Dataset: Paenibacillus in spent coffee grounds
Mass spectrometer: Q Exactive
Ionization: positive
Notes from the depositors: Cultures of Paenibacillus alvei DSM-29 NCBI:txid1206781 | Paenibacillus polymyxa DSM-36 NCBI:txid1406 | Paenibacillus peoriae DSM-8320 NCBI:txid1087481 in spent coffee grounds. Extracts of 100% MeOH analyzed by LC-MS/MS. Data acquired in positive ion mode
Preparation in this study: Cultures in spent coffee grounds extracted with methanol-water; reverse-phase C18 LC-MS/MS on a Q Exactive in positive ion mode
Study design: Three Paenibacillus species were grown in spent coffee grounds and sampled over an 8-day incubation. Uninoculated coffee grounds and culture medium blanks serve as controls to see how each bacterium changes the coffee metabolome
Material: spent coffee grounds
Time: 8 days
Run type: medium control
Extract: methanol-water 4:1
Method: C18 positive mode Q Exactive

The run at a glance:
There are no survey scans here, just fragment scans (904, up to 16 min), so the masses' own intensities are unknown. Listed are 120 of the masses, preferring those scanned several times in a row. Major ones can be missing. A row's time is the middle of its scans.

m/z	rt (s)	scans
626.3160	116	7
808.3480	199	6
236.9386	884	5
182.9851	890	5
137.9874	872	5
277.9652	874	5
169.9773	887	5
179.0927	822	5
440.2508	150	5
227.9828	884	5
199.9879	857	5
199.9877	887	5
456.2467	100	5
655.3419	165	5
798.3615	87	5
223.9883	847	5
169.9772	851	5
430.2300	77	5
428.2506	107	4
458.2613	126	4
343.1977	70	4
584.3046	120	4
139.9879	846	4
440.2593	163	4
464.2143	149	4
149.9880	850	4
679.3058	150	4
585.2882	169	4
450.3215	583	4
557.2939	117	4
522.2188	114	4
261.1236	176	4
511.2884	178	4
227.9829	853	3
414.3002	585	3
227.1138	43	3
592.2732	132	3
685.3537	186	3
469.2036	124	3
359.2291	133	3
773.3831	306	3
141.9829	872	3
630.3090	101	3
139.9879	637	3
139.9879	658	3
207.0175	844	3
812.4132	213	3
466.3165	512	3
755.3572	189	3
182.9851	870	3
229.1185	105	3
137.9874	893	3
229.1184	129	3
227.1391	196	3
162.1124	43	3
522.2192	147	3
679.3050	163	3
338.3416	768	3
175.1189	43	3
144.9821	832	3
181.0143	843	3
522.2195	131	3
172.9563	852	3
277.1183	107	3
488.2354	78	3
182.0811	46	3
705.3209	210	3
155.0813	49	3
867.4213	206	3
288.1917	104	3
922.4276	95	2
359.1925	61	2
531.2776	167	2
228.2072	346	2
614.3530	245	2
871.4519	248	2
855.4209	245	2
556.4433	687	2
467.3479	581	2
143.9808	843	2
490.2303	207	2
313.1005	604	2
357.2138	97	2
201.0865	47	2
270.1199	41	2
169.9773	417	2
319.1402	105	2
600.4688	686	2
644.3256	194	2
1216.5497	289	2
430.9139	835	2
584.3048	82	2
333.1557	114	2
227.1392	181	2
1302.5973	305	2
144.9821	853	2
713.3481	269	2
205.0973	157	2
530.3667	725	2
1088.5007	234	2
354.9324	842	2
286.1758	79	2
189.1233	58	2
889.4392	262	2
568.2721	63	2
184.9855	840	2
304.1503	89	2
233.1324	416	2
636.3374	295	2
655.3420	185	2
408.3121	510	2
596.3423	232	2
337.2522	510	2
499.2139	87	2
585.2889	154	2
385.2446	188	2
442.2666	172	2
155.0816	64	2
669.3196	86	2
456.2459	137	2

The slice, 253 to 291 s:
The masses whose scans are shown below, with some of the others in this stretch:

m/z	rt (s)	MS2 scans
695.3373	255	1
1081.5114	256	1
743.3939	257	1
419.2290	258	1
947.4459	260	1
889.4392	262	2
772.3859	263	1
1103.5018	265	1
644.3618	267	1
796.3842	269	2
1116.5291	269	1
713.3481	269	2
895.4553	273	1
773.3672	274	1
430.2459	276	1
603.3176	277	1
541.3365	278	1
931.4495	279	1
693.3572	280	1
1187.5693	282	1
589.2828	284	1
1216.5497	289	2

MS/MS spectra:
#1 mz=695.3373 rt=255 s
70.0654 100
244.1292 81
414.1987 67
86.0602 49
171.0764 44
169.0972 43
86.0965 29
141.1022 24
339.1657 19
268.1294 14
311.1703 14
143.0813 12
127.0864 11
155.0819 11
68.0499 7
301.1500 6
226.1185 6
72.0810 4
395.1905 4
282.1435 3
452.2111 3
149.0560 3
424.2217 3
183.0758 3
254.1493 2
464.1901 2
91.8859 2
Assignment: C30H47N8O11+; most likely C30H46N8O11 as [M+H]+. No structure assigned. (p = 0.85). Class: Polypeptides.
Annotated peaks: 414.1987: C17H28N5O7+; 268.1294: C12H18N3O4+; 244.1292: C10H18N3O4+; 226.1185: C10H16N3O3+; 171.0764: C7H11N2O3+; 169.0972: C8H13N2O2+; 155.0819: C7H11N2O2+; 143.0813: C6H11N2O2+; 141.1022: C7H13N2O+; 127.0864: C6H11N2O+; 86.0965: C5H12N+; 86.0602: C4H8NO+; 72.0810: C4H10N+; 70.0654: C4H8N+; 68.0499: C4H6N+

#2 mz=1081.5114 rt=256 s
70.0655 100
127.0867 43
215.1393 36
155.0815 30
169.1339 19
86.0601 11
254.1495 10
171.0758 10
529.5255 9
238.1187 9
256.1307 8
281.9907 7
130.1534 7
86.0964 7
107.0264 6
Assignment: Small ions: 169.1339 C9H17N2O+, 155.0815 C7H11N2O2+, 127.0867 C6H11N2O+, 86.0964 C5H12N+, 86.0601 C4H8NO+, 70.0655 C4H8N+.

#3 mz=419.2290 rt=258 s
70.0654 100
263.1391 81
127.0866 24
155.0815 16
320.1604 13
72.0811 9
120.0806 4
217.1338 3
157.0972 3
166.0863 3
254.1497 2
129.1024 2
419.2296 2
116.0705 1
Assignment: Small ions: 155.0815 C7H11N2O2+, 127.0866 C6H11N2O+, 72.0811 C4H10N+, 70.0654 C4H8N+. Tentative formulas, best first: C21H31N4O5+, score 0.49.

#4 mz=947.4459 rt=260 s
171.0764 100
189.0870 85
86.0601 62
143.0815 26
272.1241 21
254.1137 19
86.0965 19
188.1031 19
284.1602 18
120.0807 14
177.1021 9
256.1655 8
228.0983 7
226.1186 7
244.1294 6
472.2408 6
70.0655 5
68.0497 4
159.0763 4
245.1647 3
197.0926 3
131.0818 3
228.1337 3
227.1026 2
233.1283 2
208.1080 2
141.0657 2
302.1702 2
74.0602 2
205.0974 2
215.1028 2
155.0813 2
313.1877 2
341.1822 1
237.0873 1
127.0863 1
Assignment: Tentatively CC(C)CC(NC(=O)CNC(=O)C1CC(O)CN1C(=O)C(NC(=O)CNC(=O)C1CC(O)CN1C(=O)C(Cc1ccccc1)NC(=O)CN)C(C)O)C(=O)N1CC(O)CC1C(=O)NCC(=O)O or a related isomer (C42H62N10O15, [M+H]+). (p = 0.55). Class: Carboxylic acids and derivatives.
Annotated peaks: 284.1602: C13H22N3O4+; 272.1241: C11H18N3O5+; 256.1655: C12H22N3O3+; 254.1137: C11H16N3O4+; 244.1294: C10H18N3O4+; 226.1186: C10H16N3O3+; 189.0870: C7H13N2O4+; 188.1031: C7H14N3O3+; 177.1021: C10H13N2O+; 171.0764: C7H11N2O3+; 143.0815: C6H11N2O2+; 120.0807: C8H10N+; 86.0965: C5H12N+; 86.0601: C4H8NO+; 70.0655: C4H8N+; 68.0497: C4H6N+

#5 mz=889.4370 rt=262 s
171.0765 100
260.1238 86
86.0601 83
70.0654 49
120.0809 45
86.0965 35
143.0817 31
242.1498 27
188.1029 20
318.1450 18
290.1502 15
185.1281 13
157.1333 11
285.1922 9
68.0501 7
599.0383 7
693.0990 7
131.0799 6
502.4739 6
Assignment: Tentative composition C40H61N10O13+. (p = 0.56).
Annotated peaks: 318.1450: C16H20N3O4+; 290.1502: C15H20N3O3+; 285.1922: C13H25N4O3+; 260.1238: C10H18N3O5+; 242.1498: C11H20N3O3+; 188.1029: C7H14N3O3+; 185.1281: C9H17N2O2+; 171.0765: C7H11N2O3+; 157.1333: C8H17N2O+; 143.0817: C6H11N2O2+; 120.0809: C8H10N+; 86.0965: C5H12N+; 86.0601: C4H8NO+; 70.0654: C4H8N+; 68.0501: C4H6N+

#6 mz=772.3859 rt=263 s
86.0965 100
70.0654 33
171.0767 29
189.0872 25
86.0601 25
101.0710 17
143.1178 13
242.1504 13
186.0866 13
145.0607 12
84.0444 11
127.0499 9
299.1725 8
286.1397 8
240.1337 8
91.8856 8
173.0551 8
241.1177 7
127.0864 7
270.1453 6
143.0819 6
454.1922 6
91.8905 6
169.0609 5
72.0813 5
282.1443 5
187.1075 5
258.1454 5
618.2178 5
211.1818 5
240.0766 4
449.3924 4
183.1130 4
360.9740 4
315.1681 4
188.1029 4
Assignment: Small ions: 173.0551 C6H9N2O4+, 171.0767 C7H11N2O3+, 169.0609 C7H9N2O3+, 145.0607 C5H9N2O3+, 143.1178 C7H15N2O+, 143.0819 C6H11N2O2+, 127.0864 C6H11N2O+, 127.0499 C5H7N2O2+, 101.0710 C4H9N2O+, 86.0965 C5H12N+, 86.0601 C4H8NO+, 84.0444 C4H6NO+, 72.0813 C4H10N+, 70.0654 C4H8N+.

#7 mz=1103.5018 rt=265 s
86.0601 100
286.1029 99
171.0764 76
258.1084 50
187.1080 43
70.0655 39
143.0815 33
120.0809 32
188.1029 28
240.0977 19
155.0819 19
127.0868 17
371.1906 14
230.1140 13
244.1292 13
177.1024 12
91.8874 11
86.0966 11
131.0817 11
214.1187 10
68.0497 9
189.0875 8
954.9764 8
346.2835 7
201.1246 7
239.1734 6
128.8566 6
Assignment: Small ions: 171.0764 C7H11N2O3+, 155.0819 C7H11N2O2+, 143.0815 C6H11N2O2+, 131.0817 C5H11N2O2+, 127.0868 C6H11N2O+, 120.0809 C8H10N+, 86.0966 C5H12N+, 86.0601 C4H8NO+, 70.0655 C4H8N+, 68.0497 C4H6N+.

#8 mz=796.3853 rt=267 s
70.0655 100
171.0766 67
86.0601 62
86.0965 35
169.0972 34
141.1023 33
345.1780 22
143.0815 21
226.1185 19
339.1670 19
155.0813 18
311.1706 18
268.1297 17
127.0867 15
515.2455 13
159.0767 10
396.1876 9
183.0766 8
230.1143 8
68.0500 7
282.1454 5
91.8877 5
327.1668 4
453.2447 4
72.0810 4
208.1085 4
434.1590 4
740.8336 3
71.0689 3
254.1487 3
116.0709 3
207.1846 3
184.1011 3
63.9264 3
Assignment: Small ions: 171.0766 C7H11N2O3+, 169.0972 C8H13N2O2+, 159.0767 C6H11N2O3+, 155.0813 C7H11N2O2+, 143.0815 C6H11N2O2+, 141.1023 C7H13N2O+, 127.0867 C6H11N2O+, 86.0965 C5H12N+, 86.0601 C4H8NO+, 70.0655 C4H8N+, 68.0500 C4H6N+.

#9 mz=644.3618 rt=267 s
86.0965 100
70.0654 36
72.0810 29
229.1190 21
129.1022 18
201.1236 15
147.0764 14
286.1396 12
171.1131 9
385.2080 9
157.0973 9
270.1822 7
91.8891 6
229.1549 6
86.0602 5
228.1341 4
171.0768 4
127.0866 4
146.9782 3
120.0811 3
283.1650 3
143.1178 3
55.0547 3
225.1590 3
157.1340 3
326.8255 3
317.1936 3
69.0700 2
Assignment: C28H50N7O10+; most likely C28H49N7O10 as [M+H]+. No structure assigned. (p = 0.97).
Annotated peaks: 286.1396: C12H20N3O5+; 229.1549: C11H21N2O3+; 228.1341: C10H18N3O3+; 201.1236: C9H17N2O3+; 171.1131: C8H15N2O2+; 157.0973: C7H13N2O2+; 147.0764: C5H11N2O3+; 129.1022: C6H13N2O+; 86.0965: C5H12N+; 86.0602: C4H8NO+; 72.0810: C4H10N+; 70.0654: C4H8N+

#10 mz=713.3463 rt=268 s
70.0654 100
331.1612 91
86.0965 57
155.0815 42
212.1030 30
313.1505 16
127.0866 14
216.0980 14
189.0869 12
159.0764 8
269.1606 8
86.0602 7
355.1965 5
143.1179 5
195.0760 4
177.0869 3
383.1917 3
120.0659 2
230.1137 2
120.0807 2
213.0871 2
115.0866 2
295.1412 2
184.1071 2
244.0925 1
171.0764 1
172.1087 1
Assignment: Small ions: 159.0764 C6H11N2O3+, 155.0815 C7H11N2O2+, 127.0866 C6H11N2O+, 86.0965 C5H12N+, 86.0602 C4H8NO+, 70.0654 C4H8N+.

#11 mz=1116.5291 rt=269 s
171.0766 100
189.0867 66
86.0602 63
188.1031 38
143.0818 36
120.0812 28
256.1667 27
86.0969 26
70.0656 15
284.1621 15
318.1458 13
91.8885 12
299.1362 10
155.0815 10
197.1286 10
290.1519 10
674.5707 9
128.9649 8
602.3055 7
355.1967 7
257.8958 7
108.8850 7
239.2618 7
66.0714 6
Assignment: Small ions: 171.0766 C7H11N2O3+, 155.0815 C7H11N2O2+, 143.0818 C6H11N2O2+, 120.0812 C8H10N+, 86.0969 C5H12N+, 86.0602 C4H8NO+, 70.0656 C4H8N+.

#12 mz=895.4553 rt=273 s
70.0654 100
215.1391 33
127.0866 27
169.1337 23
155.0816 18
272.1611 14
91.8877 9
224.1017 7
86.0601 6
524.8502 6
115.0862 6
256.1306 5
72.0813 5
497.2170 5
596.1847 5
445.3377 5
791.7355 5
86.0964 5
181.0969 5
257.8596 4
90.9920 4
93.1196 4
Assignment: Small ions: 169.1337 C9H17N2O+, 155.0816 C7H11N2O2+, 127.0866 C6H11N2O+, 115.0862 C5H11N2O+, 86.0601 C4H8NO+, 72.0813 C4H10N+, 70.0654 C4H8N+.

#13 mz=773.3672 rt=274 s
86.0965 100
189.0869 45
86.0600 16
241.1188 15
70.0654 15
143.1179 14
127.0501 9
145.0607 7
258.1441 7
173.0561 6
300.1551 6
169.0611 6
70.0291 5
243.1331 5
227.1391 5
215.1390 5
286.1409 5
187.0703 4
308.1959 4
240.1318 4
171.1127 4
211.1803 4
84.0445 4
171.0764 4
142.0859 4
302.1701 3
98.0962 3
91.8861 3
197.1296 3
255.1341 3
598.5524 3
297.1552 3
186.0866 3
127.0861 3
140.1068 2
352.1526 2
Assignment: Tentative composition C32H53N8O14+. (p = 0.52).
Annotated peaks: 300.1551: C13H22N3O5+; 286.1409: C13H16N7O+; 258.1441: C11H20N3O4+; 243.1331: C11H19N2O4+; 227.1391: C11H19N2O3+; 215.1390: C10H19N2O3+; 189.0869: C7H13N2O4+; 169.0611: C7H9N2O3+; 145.0607: C5H9N2O3+; 143.1179: C7H15N2O+; 127.0501: C5H7N2O2+; 86.0965: C5H12N+; 86.0600: C4H8NO+; 70.0654: C4H8N+; 70.0291: C3H4NO+

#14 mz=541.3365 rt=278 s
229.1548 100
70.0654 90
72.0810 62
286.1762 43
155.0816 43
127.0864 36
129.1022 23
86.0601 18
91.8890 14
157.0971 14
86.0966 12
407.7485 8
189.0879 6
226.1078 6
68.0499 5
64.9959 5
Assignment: C25H45N6O7+; most likely C25H44N6O7 as [M+H]+. No structure assigned. (p = 0.93). Class: Polypeptides.
Annotated peaks: 286.1762: C13H24N3O4+; 229.1548: C11H21N2O3+; 157.0971: C7H13N2O2+; 155.0816: C7H11N2O2+; 129.1022: C6H13N2O+; 127.0864: C6H11N2O+; 86.0966: C5H12N+; 86.0601: C4H8NO+; 72.0810: C4H10N+; 70.0654: C4H8N+; 68.0499: C4H6N+

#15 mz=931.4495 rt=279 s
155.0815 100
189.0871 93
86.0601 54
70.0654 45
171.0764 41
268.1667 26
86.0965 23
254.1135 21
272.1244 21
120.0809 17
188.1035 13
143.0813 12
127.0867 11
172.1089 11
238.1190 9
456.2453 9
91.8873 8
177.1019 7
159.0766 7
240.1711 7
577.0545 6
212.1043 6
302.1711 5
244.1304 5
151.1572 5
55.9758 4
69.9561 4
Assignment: Small ions: 171.0764 C7H11N2O3+, 159.0766 C6H11N2O3+, 155.0815 C7H11N2O2+, 143.0813 C6H11N2O2+, 127.0867 C6H11N2O+, 120.0809 C8H10N+, 86.0965 C5H12N+, 86.0601 C4H8NO+, 70.0654 C4H8N+.

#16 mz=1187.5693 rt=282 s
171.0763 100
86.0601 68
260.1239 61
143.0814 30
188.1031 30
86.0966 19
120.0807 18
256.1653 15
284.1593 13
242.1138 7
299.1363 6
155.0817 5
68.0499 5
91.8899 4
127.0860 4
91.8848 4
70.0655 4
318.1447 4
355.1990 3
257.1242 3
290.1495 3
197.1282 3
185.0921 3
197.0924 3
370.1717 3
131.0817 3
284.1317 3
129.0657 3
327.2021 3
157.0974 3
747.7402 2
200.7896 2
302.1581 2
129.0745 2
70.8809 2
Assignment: Small ions: 171.0763 C7H11N2O3+, 155.0817 C7H11N2O2+, 143.0814 C6H11N2O2+, 120.0807 C8H10N+, 86.0966 C5H12N+, 86.0601 C4H8NO+.

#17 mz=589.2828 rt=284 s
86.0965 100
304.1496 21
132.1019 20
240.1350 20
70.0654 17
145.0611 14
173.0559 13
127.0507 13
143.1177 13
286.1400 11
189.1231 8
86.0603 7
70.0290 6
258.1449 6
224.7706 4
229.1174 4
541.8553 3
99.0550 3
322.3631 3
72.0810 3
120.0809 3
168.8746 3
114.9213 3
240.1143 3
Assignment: C24H41N6O11+; most likely C24H40N6O11 as [M+H]+. No structure assigned. (p = 0.98).
Annotated peaks: 304.1496: C12H22N3O6+; 286.1400: C12H20N3O5+; 258.1449: C11H20N3O4+; 240.1350: C11H18N3O3+; 189.1231: C8H17N2O3+; 173.0559: C6H9N2O4+; 145.0611: C5H9N2O3+; 143.1177: C7H15N2O+; 132.1019: C6H14NO2+; 127.0507: C5H7N2O2+; 86.0965: C5H12N+; 86.0603: C4H8NO+; 70.0654: C4H8N+; 70.0290: C3H4NO+

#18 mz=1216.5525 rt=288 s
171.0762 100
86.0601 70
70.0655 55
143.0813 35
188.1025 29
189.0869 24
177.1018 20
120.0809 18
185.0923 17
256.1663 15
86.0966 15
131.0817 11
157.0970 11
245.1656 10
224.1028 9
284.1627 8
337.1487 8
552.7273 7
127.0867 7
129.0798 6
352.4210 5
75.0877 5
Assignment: Small ions: 171.0762 C7H11N2O3+, 157.0970 C7H13N2O2+, 143.0813 C6H11N2O2+, 131.0817 C5H11N2O2+, 127.0867 C6H11N2O+, 120.0809 C8H10N+, 86.0966 C5H12N+, 86.0601 C4H8NO+, 70.0655 C4H8N+.

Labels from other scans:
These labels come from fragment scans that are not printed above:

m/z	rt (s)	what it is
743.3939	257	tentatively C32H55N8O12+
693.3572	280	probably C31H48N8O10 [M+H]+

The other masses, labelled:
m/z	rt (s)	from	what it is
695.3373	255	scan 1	probably C30H46N8O11 [M+H]+
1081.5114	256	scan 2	unassigned
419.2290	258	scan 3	unassigned
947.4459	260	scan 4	tentatively CC(C)CC(NC(=O)CNC(=O)C1CC(O)CN1C(=O)C(NC(=O)CNC(=O)C1CC(O)CN1C(=O)C(Cc1ccccc1)NC(=O)CN)C(C)O)C(=O)N1CC(O)CC1C(=O)NCC(=O)O or an isomer, C42H62N10O15 [M+H]+
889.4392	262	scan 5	tentatively C40H61N10O13+
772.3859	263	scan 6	unassigned
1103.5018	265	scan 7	unassigned
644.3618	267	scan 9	probably C28H49N7O10 [M+H]+
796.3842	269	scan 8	unassigned
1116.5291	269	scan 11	unassigned
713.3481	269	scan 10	unassigned
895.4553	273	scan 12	unassigned
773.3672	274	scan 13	tentatively C32H53N8O14+
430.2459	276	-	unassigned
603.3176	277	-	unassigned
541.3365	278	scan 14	probably C25H44N6O7 [M+H]+
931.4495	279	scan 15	unassigned
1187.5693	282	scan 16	unassigned
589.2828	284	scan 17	probably C24H40N6O11 [M+H]+
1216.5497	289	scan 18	unassigned